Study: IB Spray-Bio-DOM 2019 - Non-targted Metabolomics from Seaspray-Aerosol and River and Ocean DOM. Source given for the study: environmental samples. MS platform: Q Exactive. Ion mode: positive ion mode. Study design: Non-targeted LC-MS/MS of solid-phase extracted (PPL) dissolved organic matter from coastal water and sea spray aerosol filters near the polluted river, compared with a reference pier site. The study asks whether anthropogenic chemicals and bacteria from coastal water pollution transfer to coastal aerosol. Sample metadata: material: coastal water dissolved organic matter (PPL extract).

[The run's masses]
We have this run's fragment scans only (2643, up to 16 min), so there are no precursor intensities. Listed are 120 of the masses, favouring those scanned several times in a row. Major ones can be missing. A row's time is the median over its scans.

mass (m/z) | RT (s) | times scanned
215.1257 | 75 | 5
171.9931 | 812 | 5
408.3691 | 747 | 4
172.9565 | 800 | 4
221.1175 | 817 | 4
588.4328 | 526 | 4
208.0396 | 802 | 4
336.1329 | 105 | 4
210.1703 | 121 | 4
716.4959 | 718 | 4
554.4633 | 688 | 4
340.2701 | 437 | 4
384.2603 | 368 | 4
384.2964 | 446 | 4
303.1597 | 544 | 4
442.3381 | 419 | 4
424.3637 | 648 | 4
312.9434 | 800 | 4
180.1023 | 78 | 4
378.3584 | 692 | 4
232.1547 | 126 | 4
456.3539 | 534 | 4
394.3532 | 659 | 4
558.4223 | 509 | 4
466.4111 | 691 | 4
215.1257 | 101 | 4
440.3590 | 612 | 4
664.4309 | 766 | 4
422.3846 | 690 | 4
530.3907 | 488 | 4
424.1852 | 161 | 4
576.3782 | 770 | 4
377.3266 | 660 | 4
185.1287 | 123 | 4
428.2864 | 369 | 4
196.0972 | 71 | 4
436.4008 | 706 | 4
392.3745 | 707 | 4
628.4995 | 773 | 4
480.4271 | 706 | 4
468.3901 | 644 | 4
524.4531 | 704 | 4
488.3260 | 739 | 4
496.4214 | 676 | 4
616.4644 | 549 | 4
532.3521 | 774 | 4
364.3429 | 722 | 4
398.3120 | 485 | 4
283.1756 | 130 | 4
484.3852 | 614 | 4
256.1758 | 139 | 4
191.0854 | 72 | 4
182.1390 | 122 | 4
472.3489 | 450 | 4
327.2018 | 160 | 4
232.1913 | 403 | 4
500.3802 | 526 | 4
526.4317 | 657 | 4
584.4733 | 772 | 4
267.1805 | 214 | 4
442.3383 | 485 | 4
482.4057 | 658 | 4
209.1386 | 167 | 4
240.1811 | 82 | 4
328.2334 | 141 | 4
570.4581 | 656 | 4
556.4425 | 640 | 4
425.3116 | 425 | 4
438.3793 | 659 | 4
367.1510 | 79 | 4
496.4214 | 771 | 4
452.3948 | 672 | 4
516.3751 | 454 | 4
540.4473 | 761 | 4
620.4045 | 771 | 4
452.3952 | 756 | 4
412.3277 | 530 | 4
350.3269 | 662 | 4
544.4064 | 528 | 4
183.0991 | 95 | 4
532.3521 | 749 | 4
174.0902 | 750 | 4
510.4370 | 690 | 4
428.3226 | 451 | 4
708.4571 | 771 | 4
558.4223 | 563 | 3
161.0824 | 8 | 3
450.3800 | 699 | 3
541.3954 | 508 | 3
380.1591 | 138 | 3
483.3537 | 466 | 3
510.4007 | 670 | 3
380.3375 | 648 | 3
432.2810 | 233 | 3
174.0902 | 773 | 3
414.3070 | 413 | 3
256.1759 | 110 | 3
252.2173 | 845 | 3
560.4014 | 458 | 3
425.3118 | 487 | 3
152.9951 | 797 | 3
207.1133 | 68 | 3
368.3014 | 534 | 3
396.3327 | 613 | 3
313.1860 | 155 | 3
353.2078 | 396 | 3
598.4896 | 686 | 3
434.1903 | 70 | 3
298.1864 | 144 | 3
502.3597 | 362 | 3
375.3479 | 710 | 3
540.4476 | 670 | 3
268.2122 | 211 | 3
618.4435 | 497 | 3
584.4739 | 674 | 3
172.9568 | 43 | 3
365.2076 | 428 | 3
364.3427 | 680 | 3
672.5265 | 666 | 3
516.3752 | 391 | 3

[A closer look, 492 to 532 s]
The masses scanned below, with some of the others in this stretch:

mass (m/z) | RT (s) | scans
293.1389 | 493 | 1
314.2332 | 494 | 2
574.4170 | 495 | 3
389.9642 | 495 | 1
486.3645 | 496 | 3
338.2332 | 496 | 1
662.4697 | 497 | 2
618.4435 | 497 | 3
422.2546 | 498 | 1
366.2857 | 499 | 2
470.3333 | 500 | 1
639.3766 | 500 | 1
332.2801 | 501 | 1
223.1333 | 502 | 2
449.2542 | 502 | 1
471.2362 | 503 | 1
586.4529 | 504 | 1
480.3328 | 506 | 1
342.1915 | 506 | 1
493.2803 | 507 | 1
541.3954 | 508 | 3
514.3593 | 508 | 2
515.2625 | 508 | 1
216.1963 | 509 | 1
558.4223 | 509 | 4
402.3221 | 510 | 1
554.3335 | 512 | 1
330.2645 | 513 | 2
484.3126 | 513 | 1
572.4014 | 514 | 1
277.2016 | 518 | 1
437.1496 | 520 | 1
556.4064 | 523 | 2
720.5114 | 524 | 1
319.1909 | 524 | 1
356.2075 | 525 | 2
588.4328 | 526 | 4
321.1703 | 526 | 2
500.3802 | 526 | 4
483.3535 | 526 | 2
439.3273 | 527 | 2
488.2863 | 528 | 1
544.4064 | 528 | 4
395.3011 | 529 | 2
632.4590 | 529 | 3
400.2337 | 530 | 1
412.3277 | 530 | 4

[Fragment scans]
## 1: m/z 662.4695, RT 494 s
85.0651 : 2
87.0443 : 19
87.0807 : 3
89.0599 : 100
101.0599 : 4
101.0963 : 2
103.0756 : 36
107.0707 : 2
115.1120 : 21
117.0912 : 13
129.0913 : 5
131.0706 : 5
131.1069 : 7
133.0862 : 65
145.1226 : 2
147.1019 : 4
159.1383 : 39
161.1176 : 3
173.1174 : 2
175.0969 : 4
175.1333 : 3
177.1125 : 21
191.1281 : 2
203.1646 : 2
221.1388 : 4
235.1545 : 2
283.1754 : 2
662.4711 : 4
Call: C31H68NO13+; most likely C31H64O13 as [M+NH4]+. No structure assigned. Estimated probability 0.97. Class: Organooxygen compounds.
Fragment ions: 87.0443 C4H7O2+; 89.0599 C4H9O2+; 101.0599 C5H9O2+; 103.0756 C5H11O2+; 115.1120 C7H15O+; 117.0912 C6H13O2+; 129.0913 C7H13O2+; 131.0706 C6H11O3+; 131.1069 C7H15O2+; 159.1383 C9H19O2+; 177.1125 C8H17O4+; 221.1388 C10H21O5+; 662.4711 C31H68NO13+ precursor

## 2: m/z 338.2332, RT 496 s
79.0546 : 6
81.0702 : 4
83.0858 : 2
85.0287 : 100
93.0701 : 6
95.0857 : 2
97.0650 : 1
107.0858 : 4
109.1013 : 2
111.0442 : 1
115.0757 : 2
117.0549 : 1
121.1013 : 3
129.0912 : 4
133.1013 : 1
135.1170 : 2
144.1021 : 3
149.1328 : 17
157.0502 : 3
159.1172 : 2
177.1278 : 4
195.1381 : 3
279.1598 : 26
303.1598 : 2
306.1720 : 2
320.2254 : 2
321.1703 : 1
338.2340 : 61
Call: Lipid: CAR 12:3 (C19H31NO4, [M+H]+).
Fragment ions: 79.0546 C6H7+; 85.0287 C4H5O2+; 93.0701 C7H9+; 107.0858 C8H11+; 129.0912 C7H13O2+; 149.1328 C11H17+; 177.1278 C12H17O+; 279.1598 C16H23O4+ loss of C3H9N; 338.2340 C19H32NO4+ precursor

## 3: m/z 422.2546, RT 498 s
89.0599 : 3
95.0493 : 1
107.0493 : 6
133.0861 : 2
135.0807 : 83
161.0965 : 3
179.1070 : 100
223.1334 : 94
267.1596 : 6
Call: Composition C23H36NO6+; not identified further. Estimated probability 1.00. Class: Benzene and substituted derivatives.
Fragment ions: 107.0493 C7H7O+; 135.0807 C9H11O+; 179.1070 C11H15O2+; 223.1334 C13H19O3+; 267.1596 C15H23O4+

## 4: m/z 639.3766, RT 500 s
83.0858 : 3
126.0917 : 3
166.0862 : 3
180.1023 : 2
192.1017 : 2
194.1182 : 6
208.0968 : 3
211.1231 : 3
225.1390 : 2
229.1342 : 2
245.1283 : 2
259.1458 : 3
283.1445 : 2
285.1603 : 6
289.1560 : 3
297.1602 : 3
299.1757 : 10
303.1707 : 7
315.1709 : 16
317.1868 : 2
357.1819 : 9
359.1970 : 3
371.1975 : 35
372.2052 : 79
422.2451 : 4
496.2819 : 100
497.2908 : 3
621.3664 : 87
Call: Ion formula probably C35H51N4O7+. Estimated probability 0.68.
Fragment ions: 194.1182 C11H16NO2+; 285.1603 C17H21N2O2+; 299.1757 C18H23N2O2+; 303.1707 C17H23N2O3+; 315.1709 C18H23N2O3+; 357.1819 C20H25N2O4+; 371.1975 C21H27N2O4+; 372.2052 C21H28N2O4+•; 496.2819 C28H38N3O5+; 621.3664 C35H49N4O6+ loss of H2O

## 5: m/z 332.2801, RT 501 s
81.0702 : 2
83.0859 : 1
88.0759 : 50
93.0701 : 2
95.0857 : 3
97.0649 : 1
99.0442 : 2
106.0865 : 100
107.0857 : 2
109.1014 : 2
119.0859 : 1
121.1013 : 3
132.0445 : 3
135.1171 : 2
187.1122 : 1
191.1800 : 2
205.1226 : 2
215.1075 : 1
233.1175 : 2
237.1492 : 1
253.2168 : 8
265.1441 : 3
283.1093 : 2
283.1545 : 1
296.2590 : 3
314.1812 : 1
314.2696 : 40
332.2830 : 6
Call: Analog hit: 3-hydroxytetradecanoyl threonine | CCCCCCCCCCCC(O)CC(=O)NC(C(=O)O)C(C)O | [M+H]+ | delta -13.9793 | +H2 -O. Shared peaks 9, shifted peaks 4. That gives C18H37NO4 ([M+H]+). The scaffold is a hypothesis.
Fragment ions: 81.0702 C6H9+; 83.0859 C6H11+; 88.0759 C4H10NO+; 93.0701 C7H9+; 95.0857 C7H11+; 97.0649 C6H9O+; 106.0865 C4H12NO2+; 107.0857 C8H11+; 109.1014 C8H13+; 121.1013 C9H13+; 135.1171 C10H15+; 296.2590 C18H34NO2+ loss of 2 H2O; 314.2696 C18H36NO3+ loss of H2O; 332.2830 C18H38NO4+ precursor

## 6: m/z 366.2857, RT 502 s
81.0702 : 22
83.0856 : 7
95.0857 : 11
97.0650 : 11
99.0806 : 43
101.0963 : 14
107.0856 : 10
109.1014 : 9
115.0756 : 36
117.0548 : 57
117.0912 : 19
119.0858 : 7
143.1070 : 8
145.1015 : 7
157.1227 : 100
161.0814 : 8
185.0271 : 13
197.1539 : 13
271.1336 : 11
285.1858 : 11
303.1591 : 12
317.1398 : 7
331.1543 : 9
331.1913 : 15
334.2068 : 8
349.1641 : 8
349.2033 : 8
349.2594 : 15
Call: C18H40NO6+; most likely C18H36O6 as [M+NH4]+. No structure assigned. Estimated probability 0.94.
Fragment ions: 81.0702 C6H9+; 83.0856 C6H11+; 95.0857 C7H11+; 97.0650 C6H9O+; 99.0806 C6H11O+; 101.0963 C6H13O+; 107.0856 C8H11+; 109.1014 C8H13+; 115.0756 C6H11O2+; 117.0548 C5H9O3+; 117.0912 C6H13O2+; 119.0858 C9H11+; 143.1070 C8H15O2+; 145.1015 C11H13+; 157.1227 C9H17O2+; 161.0814 C7H13O4+; 197.1539 C12H21O2+; 349.2594 C18H37O6+ loss of NH3

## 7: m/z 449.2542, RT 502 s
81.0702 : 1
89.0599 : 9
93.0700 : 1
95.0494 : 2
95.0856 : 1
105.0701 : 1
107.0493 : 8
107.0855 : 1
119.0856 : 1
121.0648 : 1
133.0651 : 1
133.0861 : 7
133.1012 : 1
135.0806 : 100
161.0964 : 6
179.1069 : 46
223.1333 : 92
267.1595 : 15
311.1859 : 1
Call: C25H37O7+; most likely C25H36O7 as [M+H]+. No structure assigned. Estimated probability 0.98.
Possible structures for C25H36O7 [M+H]+ (probability): CC(C)(c1ccc(OCCOCCO)cc1)c1ccc(OCCOCCOCCO)cc1 (in silico) 14%; CC(C)(c1ccc(OCCOCCO)cc1)c1ccc(OCCOCCO)c(CCO)c1 7%; CC(C)(c1ccc(OCCO)cc1)c1ccc(OCCOCCOCCOCCO)cc1 (in silico) 5%; other 74%
Fragment ions: 107.0493 C7H7O+; 135.0806 C9H11O+; 161.0964 C11H13O+; 179.1069 C11H15O2+; 223.1333 C13H19O3+; 267.1595 C15H23O4+

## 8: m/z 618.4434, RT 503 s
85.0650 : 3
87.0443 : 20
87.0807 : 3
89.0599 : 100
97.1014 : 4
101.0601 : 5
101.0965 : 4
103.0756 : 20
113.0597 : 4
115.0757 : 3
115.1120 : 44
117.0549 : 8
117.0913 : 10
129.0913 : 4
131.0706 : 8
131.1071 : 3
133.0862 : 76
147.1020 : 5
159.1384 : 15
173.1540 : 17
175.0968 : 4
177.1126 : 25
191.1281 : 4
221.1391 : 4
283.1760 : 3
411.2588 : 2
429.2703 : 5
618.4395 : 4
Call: C29H64NO12+; most likely C29H60O12 as [M+NH4]+. No structure assigned. Estimated probability 0.95.
Fragment ions: 87.0443 C4H7O2+; 89.0599 C4H9O2+; 101.0601 C5H9O2+; 103.0756 C5H11O2+; 113.0597 C6H9O2+; 115.1120 C7H15O+; 117.0549 C5H9O3+; 117.0913 C6H13O2+; 131.0706 C6H11O3+; 147.1020 C7H15O3+; 159.1384 C9H19O2+; 173.1540 C10H21O2+; 175.0968 C8H15O4+; 177.1126 C8H17O4+; 429.2703 C19H41O10+; 618.4395 C29H64NO12+ precursor

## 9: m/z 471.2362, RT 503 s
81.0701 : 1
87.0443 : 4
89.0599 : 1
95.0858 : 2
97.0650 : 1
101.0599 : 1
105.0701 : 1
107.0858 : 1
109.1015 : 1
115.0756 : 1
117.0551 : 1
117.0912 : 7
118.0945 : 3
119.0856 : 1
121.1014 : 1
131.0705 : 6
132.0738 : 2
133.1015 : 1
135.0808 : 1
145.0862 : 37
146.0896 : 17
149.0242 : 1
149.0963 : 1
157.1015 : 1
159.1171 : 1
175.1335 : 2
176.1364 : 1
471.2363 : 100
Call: Comes out with scan 7, and together they fit one molecule, C25H36O7, as [M+H]+ there and [M+Na]+ here. The ion is then C25H36NaO7+.
Fragment ions: 87.0443 C4H7O2+; 95.0858 C7H11+; 117.0912 C6H13O2+; 131.0705 C6H11O3+; 145.0862 C7H13O3+; 175.1335 C9H19O3+; 471.2363 C25H36NaO7+ precursor

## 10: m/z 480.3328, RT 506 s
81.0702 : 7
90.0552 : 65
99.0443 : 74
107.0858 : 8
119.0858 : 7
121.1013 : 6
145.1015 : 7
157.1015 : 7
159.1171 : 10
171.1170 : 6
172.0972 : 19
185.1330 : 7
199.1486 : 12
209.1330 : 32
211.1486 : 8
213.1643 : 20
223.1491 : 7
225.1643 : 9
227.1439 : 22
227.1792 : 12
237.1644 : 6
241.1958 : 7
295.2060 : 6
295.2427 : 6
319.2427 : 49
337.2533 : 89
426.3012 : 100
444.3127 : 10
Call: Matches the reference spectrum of Ala-CA. Formula C27H45NO6, ion [M+H]+, structure CC(NC(=O)CCC(C)C1CCC2C3C(O)CC4CC(O)CCC4(C)C3CC(O)C12C)C(=O)O.
Fragment ions: 81.0702 C6H9+; 90.0552 C3H8NO2+; 107.0858 C8H11+; 119.0858 C9H11+; 121.1013 C9H13+; 145.1015 C11H13+; 157.1015 C12H13+; 159.1171 C12H15+; 171.1170 C13H15+; 172.0972 C8H14NO3+ (*C(C)CCC(=O)NC(C)C(=O)O); 185.1330 C14H17+; 199.1486 C15H19+; 209.1330 C16H17+; 211.1486 C16H19+; 213.1643 C16H21+; 223.1491 C17H19+; 225.1643 C17H21+; 227.1439 C16H19O+; 227.1792 C17H23+; 237.1644 C18H21+; 241.1958 C18H25+; 319.2427 C24H31+; 337.2533 C24H33O+; 426.3012 C27H40NO3+ loss of 3 H2O; 444.3127 C27H42NO4+ loss of 2 H2O

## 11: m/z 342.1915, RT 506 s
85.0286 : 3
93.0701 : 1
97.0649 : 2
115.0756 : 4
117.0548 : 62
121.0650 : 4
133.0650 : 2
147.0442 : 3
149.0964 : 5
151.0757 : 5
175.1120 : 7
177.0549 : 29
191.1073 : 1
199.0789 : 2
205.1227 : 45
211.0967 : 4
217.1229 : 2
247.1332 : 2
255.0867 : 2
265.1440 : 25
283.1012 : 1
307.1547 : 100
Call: C17H28NO6+; most likely C17H24O6 as [M+NH4]+. No structure assigned. Estimated probability 0.99.
Fragment ions: 117.0548 C5H9O3+; 149.0964 C10H13O+; 151.0757 C9H11O2+; 175.1120 C12H15O+; 177.0549 C10H9O3+; 205.1227 C13H17O2+; 265.1440 C15H21O4+ loss of C2H7NO2; 307.1547 C17H23O5+ loss of H2O + NH3

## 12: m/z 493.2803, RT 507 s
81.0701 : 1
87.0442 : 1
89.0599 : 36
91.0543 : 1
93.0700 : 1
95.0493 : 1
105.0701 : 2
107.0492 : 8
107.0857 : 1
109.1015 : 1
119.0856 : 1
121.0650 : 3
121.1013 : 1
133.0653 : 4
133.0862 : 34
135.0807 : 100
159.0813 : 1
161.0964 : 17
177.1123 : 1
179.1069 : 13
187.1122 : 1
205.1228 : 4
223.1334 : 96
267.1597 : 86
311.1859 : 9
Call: [M+H]+ of C27H40O8; best candidate, uncertain: CC(C)(c1ccc(OCCOCCOCCO)cc1)c1ccc(OCCOCCOCCO)cc1. Estimated probability 0.52.
Possible structures for C27H40O8 [M+H]+ (probability): CC(C)(c1ccc(OCCOCCOCCO)cc1)c1ccc(OCCOCCOCCO)cc1 52%; CCC(c1ccc(OCCOCCOCCO)cc1)c1ccc(OCCOCCOCCO)cc1 4%; other 44%
Fragment ions: 107.0492 C7H7O+; 133.0653 C9H9O+; 135.0807 C9H11O+; 161.0964 C11H13O+; 179.1069 C11H15O2+; 205.1228 C13H17O2+; 223.1334 C13H19O3+; 267.1597 C15H23O4+; 311.1859 C17H27O5+

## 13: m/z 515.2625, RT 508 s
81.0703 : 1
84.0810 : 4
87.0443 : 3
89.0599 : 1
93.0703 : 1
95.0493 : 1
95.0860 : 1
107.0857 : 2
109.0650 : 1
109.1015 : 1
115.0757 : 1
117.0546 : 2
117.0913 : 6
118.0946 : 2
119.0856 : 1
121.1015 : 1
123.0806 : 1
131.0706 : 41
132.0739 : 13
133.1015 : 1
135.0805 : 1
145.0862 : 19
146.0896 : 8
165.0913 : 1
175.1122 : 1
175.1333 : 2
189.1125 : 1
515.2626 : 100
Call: Appears at about the same time as scan 12, and together they fit one molecule, C27H40O8, as [M+H]+ there and [M+Na]+ here. Without that clue: Small ions: 145.0862 C7H13O3+, 131.0706 C6H11O3+, 117.0913 C6H13O2+, 117.0546 C5H9O3+, 87.0443 C4H7O2+, 84.0810 C5H10N+.

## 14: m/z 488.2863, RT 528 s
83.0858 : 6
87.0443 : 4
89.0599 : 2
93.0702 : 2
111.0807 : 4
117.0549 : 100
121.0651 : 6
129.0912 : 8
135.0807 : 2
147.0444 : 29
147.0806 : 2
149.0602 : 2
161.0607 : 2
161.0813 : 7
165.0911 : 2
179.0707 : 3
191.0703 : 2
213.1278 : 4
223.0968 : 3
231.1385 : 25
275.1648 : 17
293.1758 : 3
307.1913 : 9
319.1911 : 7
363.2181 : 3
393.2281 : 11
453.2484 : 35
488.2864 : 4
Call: C24H42NO9+; most likely C24H38O9 as [M+NH4]+. No structure assigned. Estimated probability 0.90.
Fragment ions: 83.0858 C6H11+; 111.0807 C7H11O+; 117.0549 C5H9O3+; 121.0651 C8H9O+; 129.0912 C7H13O2+; 147.0444 C9H7O2+; 161.0813 C7H13O4+; 213.1278 C15H17O+; 231.1385 C15H19O2+; 307.1913 C18H27O4+; 393.2281 C22H33O6+; 453.2484 C24H37O8+ loss of H2O + NH3; 488.2864 C24H42NO9+ precursor

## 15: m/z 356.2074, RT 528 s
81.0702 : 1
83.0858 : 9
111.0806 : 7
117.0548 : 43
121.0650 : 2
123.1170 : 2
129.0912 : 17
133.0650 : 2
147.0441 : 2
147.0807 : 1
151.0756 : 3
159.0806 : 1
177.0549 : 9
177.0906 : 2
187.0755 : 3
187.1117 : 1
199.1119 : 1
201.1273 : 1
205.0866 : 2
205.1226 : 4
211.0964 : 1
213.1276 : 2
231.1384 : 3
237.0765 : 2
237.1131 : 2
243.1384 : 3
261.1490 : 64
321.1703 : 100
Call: C18H30NO6+; most likely C18H26O6 as [M+NH4]+. No structure assigned. Estimated probability 0.99.
Fragment ions: 83.0858 C6H11+; 111.0806 C7H11O+; 117.0548 C5H9O3+; 129.0912 C7H13O2+; 177.0549 C10H9O3+; 261.1490 C16H21O3+; 321.1703 C18H25O5+ loss of H2O + NH3

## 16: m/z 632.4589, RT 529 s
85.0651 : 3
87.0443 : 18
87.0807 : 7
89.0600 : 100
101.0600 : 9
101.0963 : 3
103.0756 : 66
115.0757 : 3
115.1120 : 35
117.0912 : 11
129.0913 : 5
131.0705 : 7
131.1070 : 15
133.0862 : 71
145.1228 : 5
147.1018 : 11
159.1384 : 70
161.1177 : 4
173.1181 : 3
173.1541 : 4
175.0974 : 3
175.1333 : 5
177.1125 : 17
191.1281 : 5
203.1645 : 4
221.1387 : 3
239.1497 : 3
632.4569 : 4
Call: C30H66NO12+; most likely C30H62O12 as [M+NH4]+. No structure assigned. Estimated probability 0.99.
Fragment ions: 87.0443 C4H7O2+; 87.0807 C5H11O+; 89.0600 C4H9O2+; 101.0600 C5H9O2+; 103.0756 C5H11O2+; 115.1120 C7H15O+; 117.0912 C6H13O2+; 129.0913 C7H13O2+; 131.0705 C6H11O3+; 131.1070 C7H15O2+; 145.1228 C8H17O2+; 147.1018 C7H15O3+; 159.1384 C9H19O2+; 175.1333 C9H19O3+; 177.1125 C8H17O4+; 191.1281 C9H19O4+; 632.4569 C30H66NO12+ precursor

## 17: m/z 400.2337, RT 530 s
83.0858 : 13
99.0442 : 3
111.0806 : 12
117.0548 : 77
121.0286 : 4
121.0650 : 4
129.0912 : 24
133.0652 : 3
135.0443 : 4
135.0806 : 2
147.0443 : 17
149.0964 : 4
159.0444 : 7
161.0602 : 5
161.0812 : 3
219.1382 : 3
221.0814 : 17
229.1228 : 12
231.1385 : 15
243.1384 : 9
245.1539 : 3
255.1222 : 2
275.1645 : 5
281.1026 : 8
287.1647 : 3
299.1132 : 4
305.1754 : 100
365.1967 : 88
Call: C20H34NO7+; most likely C20H30O7 as [M+NH4]+. No structure assigned. Estimated probability 0.93.
Fragment ions: 83.0858 C6H11+; 111.0806 C7H11O+; 117.0548 C5H9O3+; 121.0650 C8H9O+; 129.0912 C7H13O2+; 135.0443 C8H7O2+; 147.0443 C9H7O2+; 149.0964 C10H13O+; 159.0444 C10H7O2+; 161.0602 C10H9O2+; 275.1645 C17H23O3+; 305.1754 C18H25O4+; 365.1967 C20H29O6+ loss of H2O + NH3

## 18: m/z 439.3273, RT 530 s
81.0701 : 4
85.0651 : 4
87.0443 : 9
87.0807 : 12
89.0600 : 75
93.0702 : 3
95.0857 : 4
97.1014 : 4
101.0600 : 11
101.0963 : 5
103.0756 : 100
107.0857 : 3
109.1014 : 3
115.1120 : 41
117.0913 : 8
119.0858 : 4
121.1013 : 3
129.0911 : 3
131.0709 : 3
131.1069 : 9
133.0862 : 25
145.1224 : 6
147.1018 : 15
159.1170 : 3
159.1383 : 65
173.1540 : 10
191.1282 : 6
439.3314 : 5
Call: C22H47O8+; most likely C22H46O8 as [M+H]+. No structure assigned. Estimated probability 0.98. Class: Organooxygen compounds.
Possible structures for C22H46O8 [M+H]+ (probability): CCCCOCCOCCOCCOCCOCCOCCOCCOCCCC 10%; other 90%
Fragment ions: 81.0701 C6H9+; 87.0443 C4H7O2+; 87.0807 C5H11O+; 89.0600 C4H9O2+; 101.0600 C5H9O2+; 101.0963 C6H13O+; 103.0756 C5H11O2+; 115.1120 C7H15O+; 117.0913 C6H13O2+; 131.1069 C7H15O2+; 145.1224 C8H17O2+; 147.1018 C7H15O3+; 159.1383 C9H19O2+; 173.1540 C10H21O2+; 191.1282 C9H19O4+; 439.3314 C22H47O8+ precursor

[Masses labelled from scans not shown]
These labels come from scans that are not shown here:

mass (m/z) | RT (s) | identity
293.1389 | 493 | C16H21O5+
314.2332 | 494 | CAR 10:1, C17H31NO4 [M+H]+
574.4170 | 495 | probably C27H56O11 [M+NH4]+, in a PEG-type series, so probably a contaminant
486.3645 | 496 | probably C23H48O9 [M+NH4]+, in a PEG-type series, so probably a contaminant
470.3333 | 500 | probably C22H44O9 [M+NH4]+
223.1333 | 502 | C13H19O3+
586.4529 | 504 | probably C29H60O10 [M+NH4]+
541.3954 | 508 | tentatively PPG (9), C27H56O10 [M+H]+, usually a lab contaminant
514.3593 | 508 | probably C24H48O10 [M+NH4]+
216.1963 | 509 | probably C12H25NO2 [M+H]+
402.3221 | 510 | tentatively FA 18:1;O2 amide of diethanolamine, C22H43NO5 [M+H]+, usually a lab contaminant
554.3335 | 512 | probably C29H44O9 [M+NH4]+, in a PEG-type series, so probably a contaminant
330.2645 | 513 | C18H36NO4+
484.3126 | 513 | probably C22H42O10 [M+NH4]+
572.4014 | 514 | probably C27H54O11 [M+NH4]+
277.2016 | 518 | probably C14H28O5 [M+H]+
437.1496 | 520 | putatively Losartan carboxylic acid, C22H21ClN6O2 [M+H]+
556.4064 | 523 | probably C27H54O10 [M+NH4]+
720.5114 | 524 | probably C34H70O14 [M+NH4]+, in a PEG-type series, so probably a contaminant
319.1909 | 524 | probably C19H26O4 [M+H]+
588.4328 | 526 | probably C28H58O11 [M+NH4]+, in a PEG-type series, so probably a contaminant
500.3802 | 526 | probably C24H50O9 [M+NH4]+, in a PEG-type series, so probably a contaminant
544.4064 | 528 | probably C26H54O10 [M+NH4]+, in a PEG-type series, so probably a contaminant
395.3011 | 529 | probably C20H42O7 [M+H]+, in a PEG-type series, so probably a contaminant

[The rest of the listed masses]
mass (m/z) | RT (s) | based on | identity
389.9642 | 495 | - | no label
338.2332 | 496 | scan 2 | CAR 12:3, C19H31NO4 [M+H]+
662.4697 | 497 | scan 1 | probably C31H64O13 [M+NH4]+, in a PEG-type series, so probably a contaminant
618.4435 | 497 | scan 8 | probably C29H60O12 [M+NH4]+, in a PEG-type series, so probably a contaminant
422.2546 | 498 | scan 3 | C23H36NO6+, in a PEG-type series, so probably a contaminant
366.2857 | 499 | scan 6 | probably C18H36O6 [M+NH4]+
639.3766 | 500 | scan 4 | tentatively C35H51N4O7+
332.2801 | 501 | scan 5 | probably C18H37NO4 [M+H]+
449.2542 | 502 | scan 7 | probably C25H36O7 [M+H]+
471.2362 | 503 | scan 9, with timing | probably [M+Na]+ of the molecule that gives 449.2542 (C25H36O7)
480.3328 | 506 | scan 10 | putatively Ala-CA, C27H45NO6 [M+H]+
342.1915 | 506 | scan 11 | probably C17H24O6 [M+NH4]+
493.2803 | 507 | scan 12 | tentatively CC(C)(c1ccc(OCCOCCOCCO)cc1)c1ccc(OCCOCCOCCO)cc1, C27H40O8 [M+H]+, usually a lab contaminant
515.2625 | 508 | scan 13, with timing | probably [M+Na]+ of the molecule that gives 493.2803 (C27H40O8), usually a lab contaminant
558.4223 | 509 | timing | probably [M+NH4]+ of the molecule that gives 541.3954 (tentatively PPG (9)), usually a lab contaminant
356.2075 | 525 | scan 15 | probably C18H26O6 [M+NH4]+, in a PEG-type series, so probably a contaminant
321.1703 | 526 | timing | probably [M+H-H2O]+ of the molecule that gives 356.2075 (C18H26O6), in a PEG-type series, so probably a contaminant
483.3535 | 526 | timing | probably [M+H]+ of the molecule that gives 500.3802 (C24H50O9), in a PEG-type series, so probably a contaminant
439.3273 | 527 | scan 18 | probably C22H46O8 [M+H]+, in a PEG-type series, so probably a contaminant
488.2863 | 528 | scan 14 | probably C24H38O9 [M+NH4]+, in a PEG-type series, so probably a contaminant
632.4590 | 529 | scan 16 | probably C30H62O12 [M+NH4]+, in a PEG-type series, so probably a contaminant
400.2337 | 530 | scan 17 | probably C20H30O7 [M+NH4]+, in a PEG-type series, so probably a contaminant
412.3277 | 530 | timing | probably [M+NH4]+ of the molecule that gives 395.3011 (C20H42O7), in a PEG-type series, so probably a contaminant

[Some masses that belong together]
- At 502 s, 2 masses probably come from one molecule, C25H36O7: 449.2542 [M+H]+ and 471.2362 [M+Na]+.
- At 507 s, 2 masses probably come from one molecule, tentatively CC(C)(c1ccc(OCCOCCOCCO)cc1)c1ccc(OCCOCCOCCO)cc1 (C27H40O8), usually a lab contaminant: 493.2803 [M+H]+ and 515.2625 [M+Na]+.
- At 508 s, 2 masses probably come from one molecule, tentatively PPG (9) (C27H56O10), usually a lab contaminant: 541.3954 [M+H]+ and 558.4223 [M+NH4]+.
- At 525 s, 2 masses probably come from one molecule, C18H26O6, in a PEG-type series, so probably a contaminant: 356.2075 [M+NH4]+ and 321.1703 [M+H-H2O]+.
- At 526 s, 2 masses probably come from one molecule, C24H50O9, in a PEG-type series, so probably a contaminant: 500.3802 [M+NH4]+ and 483.3535 [M+H]+.
- At 529 s, 2 masses probably come from one molecule, C20H42O7, in a PEG-type series, so probably a contaminant: 395.3011 [M+H]+ and 412.3277 [M+NH4]+.